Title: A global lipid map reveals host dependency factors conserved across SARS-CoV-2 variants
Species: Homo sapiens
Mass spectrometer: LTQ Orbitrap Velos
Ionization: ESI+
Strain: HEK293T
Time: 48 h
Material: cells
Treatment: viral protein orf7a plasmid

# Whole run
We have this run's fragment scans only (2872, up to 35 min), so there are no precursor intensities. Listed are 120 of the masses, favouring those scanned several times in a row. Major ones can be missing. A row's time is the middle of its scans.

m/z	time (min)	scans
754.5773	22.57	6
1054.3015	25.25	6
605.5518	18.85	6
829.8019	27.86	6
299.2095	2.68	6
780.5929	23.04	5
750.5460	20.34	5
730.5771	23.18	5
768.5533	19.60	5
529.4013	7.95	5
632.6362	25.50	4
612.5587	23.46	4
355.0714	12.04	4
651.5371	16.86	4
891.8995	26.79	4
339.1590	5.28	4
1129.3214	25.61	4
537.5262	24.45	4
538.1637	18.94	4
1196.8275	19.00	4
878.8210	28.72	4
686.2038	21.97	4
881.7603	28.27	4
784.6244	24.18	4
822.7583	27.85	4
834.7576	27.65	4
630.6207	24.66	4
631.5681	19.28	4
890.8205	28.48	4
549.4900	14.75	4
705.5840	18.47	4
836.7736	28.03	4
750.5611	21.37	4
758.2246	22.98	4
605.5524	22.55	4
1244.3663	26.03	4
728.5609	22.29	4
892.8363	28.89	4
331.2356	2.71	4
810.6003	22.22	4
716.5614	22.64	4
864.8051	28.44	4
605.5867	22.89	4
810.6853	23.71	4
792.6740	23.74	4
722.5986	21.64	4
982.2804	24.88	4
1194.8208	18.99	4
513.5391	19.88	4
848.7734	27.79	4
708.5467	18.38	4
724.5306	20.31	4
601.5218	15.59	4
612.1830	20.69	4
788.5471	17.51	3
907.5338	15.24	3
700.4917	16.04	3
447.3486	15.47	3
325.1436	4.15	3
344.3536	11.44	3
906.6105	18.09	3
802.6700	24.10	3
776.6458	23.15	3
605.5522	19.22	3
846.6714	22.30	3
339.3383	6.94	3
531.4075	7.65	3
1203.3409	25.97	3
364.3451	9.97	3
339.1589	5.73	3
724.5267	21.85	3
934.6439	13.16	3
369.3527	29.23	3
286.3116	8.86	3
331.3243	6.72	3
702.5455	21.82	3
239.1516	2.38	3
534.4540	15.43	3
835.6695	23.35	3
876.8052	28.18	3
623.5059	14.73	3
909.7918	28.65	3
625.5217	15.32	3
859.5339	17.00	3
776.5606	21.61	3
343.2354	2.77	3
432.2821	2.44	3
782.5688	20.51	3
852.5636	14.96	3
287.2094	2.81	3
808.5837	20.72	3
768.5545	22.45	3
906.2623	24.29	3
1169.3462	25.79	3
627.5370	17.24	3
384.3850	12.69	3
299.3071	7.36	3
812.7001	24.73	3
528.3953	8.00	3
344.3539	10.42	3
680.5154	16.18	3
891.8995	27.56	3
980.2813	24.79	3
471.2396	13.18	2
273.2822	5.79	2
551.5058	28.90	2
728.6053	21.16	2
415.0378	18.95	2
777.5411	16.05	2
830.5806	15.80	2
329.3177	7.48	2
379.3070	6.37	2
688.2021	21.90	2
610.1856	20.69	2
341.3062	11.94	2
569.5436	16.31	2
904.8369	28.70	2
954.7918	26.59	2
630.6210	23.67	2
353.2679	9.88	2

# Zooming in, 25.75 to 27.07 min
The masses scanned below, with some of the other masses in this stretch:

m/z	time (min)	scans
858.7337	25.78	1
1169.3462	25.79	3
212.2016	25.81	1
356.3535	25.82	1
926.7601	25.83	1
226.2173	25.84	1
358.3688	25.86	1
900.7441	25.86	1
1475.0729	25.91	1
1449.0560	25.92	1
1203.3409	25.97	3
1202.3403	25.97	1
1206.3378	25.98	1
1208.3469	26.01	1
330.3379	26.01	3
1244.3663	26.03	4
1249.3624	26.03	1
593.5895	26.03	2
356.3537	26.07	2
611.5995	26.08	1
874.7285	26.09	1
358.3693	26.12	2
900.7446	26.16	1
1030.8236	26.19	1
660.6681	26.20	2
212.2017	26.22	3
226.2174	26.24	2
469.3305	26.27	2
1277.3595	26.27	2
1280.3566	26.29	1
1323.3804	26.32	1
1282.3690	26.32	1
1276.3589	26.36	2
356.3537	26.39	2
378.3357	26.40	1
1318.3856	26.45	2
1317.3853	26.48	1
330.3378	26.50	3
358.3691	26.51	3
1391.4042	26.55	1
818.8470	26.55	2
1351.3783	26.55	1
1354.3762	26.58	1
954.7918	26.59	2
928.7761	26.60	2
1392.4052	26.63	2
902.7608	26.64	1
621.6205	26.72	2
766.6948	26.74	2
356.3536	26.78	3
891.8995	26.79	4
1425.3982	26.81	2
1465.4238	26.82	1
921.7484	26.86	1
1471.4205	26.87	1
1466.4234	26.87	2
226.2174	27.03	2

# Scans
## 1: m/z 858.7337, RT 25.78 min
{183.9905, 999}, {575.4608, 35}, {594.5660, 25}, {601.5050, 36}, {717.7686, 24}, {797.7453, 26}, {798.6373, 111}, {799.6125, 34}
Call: Ion formula probably C50H101NO7P+. This scan alone may not settle the call.

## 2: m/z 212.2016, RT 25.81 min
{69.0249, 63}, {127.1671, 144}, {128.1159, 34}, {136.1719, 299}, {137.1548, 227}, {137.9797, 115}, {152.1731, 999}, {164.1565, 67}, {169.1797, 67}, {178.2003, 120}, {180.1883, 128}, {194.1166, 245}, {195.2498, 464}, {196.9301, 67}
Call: Ion formula probably C13H26NO+. Some main peaks are unassigned, so the spectrum may be mixed.

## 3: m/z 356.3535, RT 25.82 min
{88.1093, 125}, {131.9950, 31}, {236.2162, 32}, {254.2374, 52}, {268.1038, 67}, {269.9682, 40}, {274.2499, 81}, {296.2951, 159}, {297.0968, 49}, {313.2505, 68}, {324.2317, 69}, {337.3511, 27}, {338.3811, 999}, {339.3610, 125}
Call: Composition C22H46NO2+; not identified further. Some main peaks are unassigned, so the spectrum may be mixed.

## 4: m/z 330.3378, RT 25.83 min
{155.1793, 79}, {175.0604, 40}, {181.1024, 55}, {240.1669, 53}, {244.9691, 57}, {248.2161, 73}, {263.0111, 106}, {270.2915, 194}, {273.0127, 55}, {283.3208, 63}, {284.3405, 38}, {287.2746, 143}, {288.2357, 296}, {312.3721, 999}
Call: Composition C20H44NO2+; not identified further. Some main peaks are unassigned, so the spectrum may be mixed.

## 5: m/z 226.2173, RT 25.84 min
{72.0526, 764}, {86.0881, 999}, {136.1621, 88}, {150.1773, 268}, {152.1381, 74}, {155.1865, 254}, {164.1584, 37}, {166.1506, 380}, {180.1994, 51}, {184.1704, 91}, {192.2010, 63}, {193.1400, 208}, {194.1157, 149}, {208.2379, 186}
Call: Ion formula probably C14H28NO+. This scan alone may not settle the call. Some main peaks are unassigned, so the spectrum may be mixed.

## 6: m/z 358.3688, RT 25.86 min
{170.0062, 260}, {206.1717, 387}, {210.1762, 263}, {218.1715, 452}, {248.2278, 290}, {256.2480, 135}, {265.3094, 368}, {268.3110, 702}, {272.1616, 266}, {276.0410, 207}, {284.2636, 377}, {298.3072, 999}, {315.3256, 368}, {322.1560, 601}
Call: Ion formula probably C22H48NO2+.

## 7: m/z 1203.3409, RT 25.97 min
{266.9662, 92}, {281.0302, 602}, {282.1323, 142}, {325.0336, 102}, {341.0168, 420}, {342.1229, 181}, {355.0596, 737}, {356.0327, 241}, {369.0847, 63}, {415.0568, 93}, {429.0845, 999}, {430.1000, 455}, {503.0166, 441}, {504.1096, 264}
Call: Likely siloxane background ion. This scan alone may not settle the call.

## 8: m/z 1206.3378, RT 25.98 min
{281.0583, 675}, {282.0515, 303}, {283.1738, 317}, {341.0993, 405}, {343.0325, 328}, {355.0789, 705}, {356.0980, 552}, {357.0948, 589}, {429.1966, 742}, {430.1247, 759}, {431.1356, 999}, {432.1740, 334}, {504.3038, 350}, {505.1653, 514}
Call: Likely siloxane background ion. This scan alone may not settle the call.

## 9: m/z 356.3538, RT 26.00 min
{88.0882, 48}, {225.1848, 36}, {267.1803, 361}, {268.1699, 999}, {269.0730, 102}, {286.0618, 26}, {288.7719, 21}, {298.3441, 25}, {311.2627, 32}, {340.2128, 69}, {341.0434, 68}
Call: Composition C22H46NO2+; not identified further. Some main peaks are unassigned, so the spectrum may be mixed.

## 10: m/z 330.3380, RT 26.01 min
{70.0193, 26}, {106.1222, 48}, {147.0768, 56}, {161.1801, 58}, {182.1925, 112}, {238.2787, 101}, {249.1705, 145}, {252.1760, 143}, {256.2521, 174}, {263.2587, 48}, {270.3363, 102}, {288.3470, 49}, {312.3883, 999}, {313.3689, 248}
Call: Ion formula probably C20H44NO2+. Some main peaks are unassigned, so the spectrum may be mixed.

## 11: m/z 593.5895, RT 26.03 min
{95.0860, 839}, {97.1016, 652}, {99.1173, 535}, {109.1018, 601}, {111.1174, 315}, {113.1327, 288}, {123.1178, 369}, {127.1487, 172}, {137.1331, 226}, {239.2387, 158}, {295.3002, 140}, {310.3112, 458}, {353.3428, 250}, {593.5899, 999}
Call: Tentative formulas, best first: C39H77O3+, score 0.84. The first would be C39H76O3 as [M+H]+. If C39H77O3+: peaks explained: 353.3428 C23H45O2+, 295.3002 C20H39O+, 239.2387 C16H31O+, 137.1331 C10H17+, 127.1487 C9H19+, 123.1178 C9H15+, 113.1327 C8H17+, 111.1174 C8H15+, 109.1018 C8H13+, 99.1173 C7H15+, 97.1016 C7H13+, 95.0860 C7H11+. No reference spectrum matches.

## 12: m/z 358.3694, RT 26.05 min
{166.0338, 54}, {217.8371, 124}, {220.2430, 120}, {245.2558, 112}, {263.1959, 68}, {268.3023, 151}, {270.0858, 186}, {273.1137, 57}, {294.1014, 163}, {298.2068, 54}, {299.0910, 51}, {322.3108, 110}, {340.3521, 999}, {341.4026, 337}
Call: Ion formula probably C22H48NO2+.

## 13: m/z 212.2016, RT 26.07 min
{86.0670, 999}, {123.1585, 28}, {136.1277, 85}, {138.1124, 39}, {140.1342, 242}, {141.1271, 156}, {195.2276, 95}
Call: Ion formula probably C13H26NO+. Some main peaks are unassigned, so the spectrum may be mixed.

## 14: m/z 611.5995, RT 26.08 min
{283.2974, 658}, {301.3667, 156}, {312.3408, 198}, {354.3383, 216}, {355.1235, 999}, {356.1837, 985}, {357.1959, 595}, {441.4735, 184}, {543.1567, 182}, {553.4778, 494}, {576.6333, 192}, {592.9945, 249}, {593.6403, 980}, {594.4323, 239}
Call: Ion formula probably C39H79O4+. This scan alone may not settle the call. Some main peaks are unassigned, so the spectrum may be mixed.

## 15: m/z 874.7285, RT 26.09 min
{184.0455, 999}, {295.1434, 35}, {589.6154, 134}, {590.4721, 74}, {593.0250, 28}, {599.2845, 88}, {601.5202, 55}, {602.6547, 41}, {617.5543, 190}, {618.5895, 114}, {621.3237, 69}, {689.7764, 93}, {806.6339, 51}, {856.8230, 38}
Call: Ion formula probably C50H101NO8P+. This scan alone may not settle the call.

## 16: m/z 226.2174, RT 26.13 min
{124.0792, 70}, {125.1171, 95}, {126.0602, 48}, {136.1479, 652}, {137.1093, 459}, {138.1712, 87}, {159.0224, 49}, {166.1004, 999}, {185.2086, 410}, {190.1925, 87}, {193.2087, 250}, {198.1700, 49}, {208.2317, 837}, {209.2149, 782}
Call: Ion formula probably C14H28NO+. This scan alone may not settle the call. Some main peaks are unassigned, so the spectrum may be mixed.

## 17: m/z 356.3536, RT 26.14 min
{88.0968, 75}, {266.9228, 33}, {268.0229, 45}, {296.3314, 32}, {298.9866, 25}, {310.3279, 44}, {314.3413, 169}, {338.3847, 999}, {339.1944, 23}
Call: Composition C22H46NO2+; not identified further. This scan alone may not settle the call. Some main peaks are unassigned, so the spectrum may be mixed.

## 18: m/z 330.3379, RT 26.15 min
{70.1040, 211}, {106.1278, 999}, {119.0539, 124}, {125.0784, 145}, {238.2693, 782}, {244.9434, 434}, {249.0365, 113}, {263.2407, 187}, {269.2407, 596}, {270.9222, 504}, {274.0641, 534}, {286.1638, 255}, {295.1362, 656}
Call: Ion formula probably C20H44NO2+. Some main peaks are unassigned, so the spectrum may be mixed.

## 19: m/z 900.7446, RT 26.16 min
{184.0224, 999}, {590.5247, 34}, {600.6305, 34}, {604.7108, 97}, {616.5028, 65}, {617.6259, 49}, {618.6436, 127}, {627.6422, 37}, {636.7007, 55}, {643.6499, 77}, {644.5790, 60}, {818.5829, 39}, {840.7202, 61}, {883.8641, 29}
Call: Composition C52H103NO8P+; not identified further. This scan alone may not settle the call.

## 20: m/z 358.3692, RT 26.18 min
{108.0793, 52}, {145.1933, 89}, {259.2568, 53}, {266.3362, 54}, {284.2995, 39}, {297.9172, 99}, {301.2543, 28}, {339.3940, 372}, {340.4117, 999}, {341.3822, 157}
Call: Ion formula probably C22H48NO2+. Some main peaks are unassigned, so the spectrum may be mixed.

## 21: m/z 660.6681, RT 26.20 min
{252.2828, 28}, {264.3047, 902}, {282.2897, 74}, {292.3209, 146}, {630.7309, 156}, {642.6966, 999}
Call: Ion formula probably C44H86NO2+. Some main peaks are unassigned, so the spectrum may be mixed.

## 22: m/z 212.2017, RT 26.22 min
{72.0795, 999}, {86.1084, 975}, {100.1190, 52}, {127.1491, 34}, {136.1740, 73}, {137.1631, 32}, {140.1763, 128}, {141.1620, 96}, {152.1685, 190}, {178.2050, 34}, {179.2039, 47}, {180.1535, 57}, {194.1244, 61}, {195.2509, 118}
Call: Composition C13H26NO+; not identified further. This scan alone may not settle the call.

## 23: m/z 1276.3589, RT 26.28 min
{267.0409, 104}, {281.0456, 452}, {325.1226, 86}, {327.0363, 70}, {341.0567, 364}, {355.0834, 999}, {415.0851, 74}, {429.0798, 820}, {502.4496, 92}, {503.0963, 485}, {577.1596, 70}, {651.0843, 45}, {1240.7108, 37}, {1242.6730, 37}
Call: Likely siloxane background ion. This scan alone may not settle the call.

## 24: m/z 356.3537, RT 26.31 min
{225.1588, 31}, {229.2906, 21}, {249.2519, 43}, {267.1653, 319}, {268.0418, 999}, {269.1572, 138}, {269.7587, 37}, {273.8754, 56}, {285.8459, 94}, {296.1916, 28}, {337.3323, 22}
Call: Composition C22H46NO2+; not identified further. Some main peaks are unassigned, so the spectrum may be mixed.

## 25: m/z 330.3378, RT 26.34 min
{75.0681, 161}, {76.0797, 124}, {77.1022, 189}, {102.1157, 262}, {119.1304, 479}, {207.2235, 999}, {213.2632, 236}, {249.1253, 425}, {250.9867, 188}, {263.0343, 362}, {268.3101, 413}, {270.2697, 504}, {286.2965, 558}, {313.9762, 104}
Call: Ion formula probably C20H44NO2+. Some main peaks are unassigned, so the spectrum may be mixed.

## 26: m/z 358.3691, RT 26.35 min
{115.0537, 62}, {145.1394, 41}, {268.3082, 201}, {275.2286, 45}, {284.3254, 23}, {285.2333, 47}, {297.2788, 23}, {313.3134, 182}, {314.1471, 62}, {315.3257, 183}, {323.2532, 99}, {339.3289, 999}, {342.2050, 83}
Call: Composition C22H48NO2+; not identified further. Some main peaks are unassigned, so the spectrum may be mixed.

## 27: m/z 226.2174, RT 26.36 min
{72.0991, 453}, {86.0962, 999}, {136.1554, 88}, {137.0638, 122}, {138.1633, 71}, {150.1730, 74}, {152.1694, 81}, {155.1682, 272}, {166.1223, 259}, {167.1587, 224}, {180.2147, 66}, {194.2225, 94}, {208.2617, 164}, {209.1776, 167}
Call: Likely formula C14H27NO ([M+H]+, ion C14H28NO+).

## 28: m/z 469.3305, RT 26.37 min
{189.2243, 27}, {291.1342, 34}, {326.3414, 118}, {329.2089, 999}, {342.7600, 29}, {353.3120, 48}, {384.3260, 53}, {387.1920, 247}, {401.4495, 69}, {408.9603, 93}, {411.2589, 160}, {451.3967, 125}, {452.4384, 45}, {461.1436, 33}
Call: Ion formula probably C28H46NaO4+.
Peaks: 329.2089 = C19H30NaO3+

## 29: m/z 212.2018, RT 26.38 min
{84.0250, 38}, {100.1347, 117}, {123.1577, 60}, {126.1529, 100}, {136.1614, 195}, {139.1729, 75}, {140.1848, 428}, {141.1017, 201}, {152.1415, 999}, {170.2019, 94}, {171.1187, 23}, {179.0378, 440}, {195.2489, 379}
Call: Ion formula probably C13H26NO+. Some main peaks are unassigned, so the spectrum may be mixed.

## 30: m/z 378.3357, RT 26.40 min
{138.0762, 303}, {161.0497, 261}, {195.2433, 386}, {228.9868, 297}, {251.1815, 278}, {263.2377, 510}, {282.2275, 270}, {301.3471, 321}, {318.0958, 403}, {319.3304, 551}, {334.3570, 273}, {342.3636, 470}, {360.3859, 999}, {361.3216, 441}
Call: Composition C22H45NNaO2+; not identified further. This ion alone may not settle the call. Some main peaks are unassigned, so the spectrum may be mixed.

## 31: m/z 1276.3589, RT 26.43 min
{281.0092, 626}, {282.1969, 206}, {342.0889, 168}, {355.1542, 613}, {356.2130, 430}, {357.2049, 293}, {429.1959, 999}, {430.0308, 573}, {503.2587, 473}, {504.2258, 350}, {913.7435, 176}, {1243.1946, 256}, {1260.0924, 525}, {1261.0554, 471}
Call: Likely siloxane background ion. This scan alone may not settle the call.

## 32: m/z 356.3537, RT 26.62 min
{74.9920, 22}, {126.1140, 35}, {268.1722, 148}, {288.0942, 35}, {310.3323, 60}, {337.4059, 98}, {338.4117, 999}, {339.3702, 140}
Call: Composition C22H46NO2+; not identified further. Some main peaks are unassigned, so the spectrum may be mixed.

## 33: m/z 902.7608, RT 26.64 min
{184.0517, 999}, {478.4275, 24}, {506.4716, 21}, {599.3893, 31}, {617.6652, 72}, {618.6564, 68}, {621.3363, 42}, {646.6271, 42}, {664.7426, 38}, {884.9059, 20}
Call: Ion formula probably C52H105NO8P+. This scan alone may not settle the call.
Peaks: 184.0517 = C12H8O2+•; 618.6564 = C42H84NO+; 646.6271 = C39H85NO3P+

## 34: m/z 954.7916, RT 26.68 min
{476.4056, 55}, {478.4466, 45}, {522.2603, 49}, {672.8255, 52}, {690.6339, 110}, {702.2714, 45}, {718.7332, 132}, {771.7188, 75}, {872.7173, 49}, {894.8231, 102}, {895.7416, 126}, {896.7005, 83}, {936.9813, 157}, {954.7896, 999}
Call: Ion formula probably C56H109NO8P+. This ion alone may not settle the call.

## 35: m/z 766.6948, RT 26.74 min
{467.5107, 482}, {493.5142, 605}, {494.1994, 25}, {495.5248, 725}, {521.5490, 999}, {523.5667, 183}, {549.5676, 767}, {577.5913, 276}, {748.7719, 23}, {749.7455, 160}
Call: Composition C47H92NO6+; not identified further. This scan alone may not settle the call.

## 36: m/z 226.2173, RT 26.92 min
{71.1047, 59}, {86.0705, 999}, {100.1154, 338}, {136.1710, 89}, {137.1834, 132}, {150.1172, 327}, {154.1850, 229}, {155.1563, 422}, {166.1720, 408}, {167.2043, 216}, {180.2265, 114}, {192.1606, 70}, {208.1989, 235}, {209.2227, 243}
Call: Ion formula probably C14H28NO+. This scan alone may not settle the call. Some main peaks are unassigned, so the spectrum may be mixed.

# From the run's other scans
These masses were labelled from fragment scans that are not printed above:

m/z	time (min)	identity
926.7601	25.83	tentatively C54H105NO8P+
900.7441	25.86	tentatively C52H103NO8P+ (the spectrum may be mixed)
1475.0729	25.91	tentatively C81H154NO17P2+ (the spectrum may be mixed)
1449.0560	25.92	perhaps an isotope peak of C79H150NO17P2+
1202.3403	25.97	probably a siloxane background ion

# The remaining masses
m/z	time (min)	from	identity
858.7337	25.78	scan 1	tentatively C50H101NO7P+
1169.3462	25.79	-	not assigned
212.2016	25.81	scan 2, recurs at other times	tentatively C13H26NO+ (the spectrum may be mixed) (perhaps background, or a peak's tail)
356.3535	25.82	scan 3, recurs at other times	probably C22H46NO2+ (the spectrum may be mixed) (perhaps background, or a peak's tail)
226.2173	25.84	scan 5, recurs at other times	tentatively C14H28NO+ (the spectrum may be mixed) (perhaps background, or a peak's tail)
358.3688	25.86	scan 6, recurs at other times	tentatively C22H48NO2+ (perhaps background, or a peak's tail)
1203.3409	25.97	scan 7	probably a siloxane background ion
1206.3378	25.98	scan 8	probably a siloxane background ion
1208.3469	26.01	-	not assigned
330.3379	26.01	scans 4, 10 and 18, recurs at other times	probably C20H44NO2+ (the spectrum may be mixed) (perhaps background, or a peak's tail)
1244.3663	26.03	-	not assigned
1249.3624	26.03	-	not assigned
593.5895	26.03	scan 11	not assigned
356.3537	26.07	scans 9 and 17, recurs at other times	probably C22H46NO2+ (the spectrum may be mixed) (perhaps background, or a peak's tail)
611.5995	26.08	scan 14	tentatively C39H79O4+ (the spectrum may be mixed)
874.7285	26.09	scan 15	tentatively C50H101NO8P+
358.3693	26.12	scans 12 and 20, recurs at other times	tentatively C22H48NO2+ (perhaps background, or a peak's tail)
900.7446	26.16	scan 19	probably C52H103NO8P+
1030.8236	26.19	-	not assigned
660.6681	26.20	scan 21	tentatively C44H86NO2+ (the spectrum may be mixed)
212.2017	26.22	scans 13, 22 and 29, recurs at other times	tentatively C13H26NO+ (the spectrum may be mixed) (perhaps background, or a peak's tail)
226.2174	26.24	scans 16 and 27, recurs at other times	probably C14H27NO [M+H]+ (perhaps background, or a peak's tail)
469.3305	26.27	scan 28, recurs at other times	tentatively C28H46NaO4+ (perhaps background, or a peak's tail)
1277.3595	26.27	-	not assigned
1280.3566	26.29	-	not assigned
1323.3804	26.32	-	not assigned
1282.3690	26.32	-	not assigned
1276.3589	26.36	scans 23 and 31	probably a siloxane background ion
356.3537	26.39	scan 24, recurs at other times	probably C22H46NO2+ (the spectrum may be mixed) (perhaps background, or a peak's tail)
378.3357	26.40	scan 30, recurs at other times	probably C22H45NNaO2+ (the spectrum may be mixed) (perhaps background, or a peak's tail)
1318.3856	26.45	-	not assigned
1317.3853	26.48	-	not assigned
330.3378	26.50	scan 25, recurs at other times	tentatively C20H44NO2+ (the spectrum may be mixed) (perhaps background, or a peak's tail)
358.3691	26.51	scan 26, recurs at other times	probably C22H48NO2+ (the spectrum may be mixed) (perhaps background, or a peak's tail)
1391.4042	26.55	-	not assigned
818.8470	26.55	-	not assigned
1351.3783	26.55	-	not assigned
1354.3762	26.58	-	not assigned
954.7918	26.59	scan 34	tentatively C56H109NO8P+
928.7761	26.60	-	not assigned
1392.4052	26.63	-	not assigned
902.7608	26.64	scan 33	tentatively C52H105NO8P+
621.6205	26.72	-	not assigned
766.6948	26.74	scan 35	probably C47H92NO6+
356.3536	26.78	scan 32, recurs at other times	probably C22H46NO2+ (the spectrum may be mixed) (perhaps background, or a peak's tail)
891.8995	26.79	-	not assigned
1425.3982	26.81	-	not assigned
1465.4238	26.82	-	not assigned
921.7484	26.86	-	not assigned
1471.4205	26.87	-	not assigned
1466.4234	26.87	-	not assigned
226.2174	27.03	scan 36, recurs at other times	tentatively C14H28NO+ (the spectrum may be mixed) (perhaps background, or a peak's tail)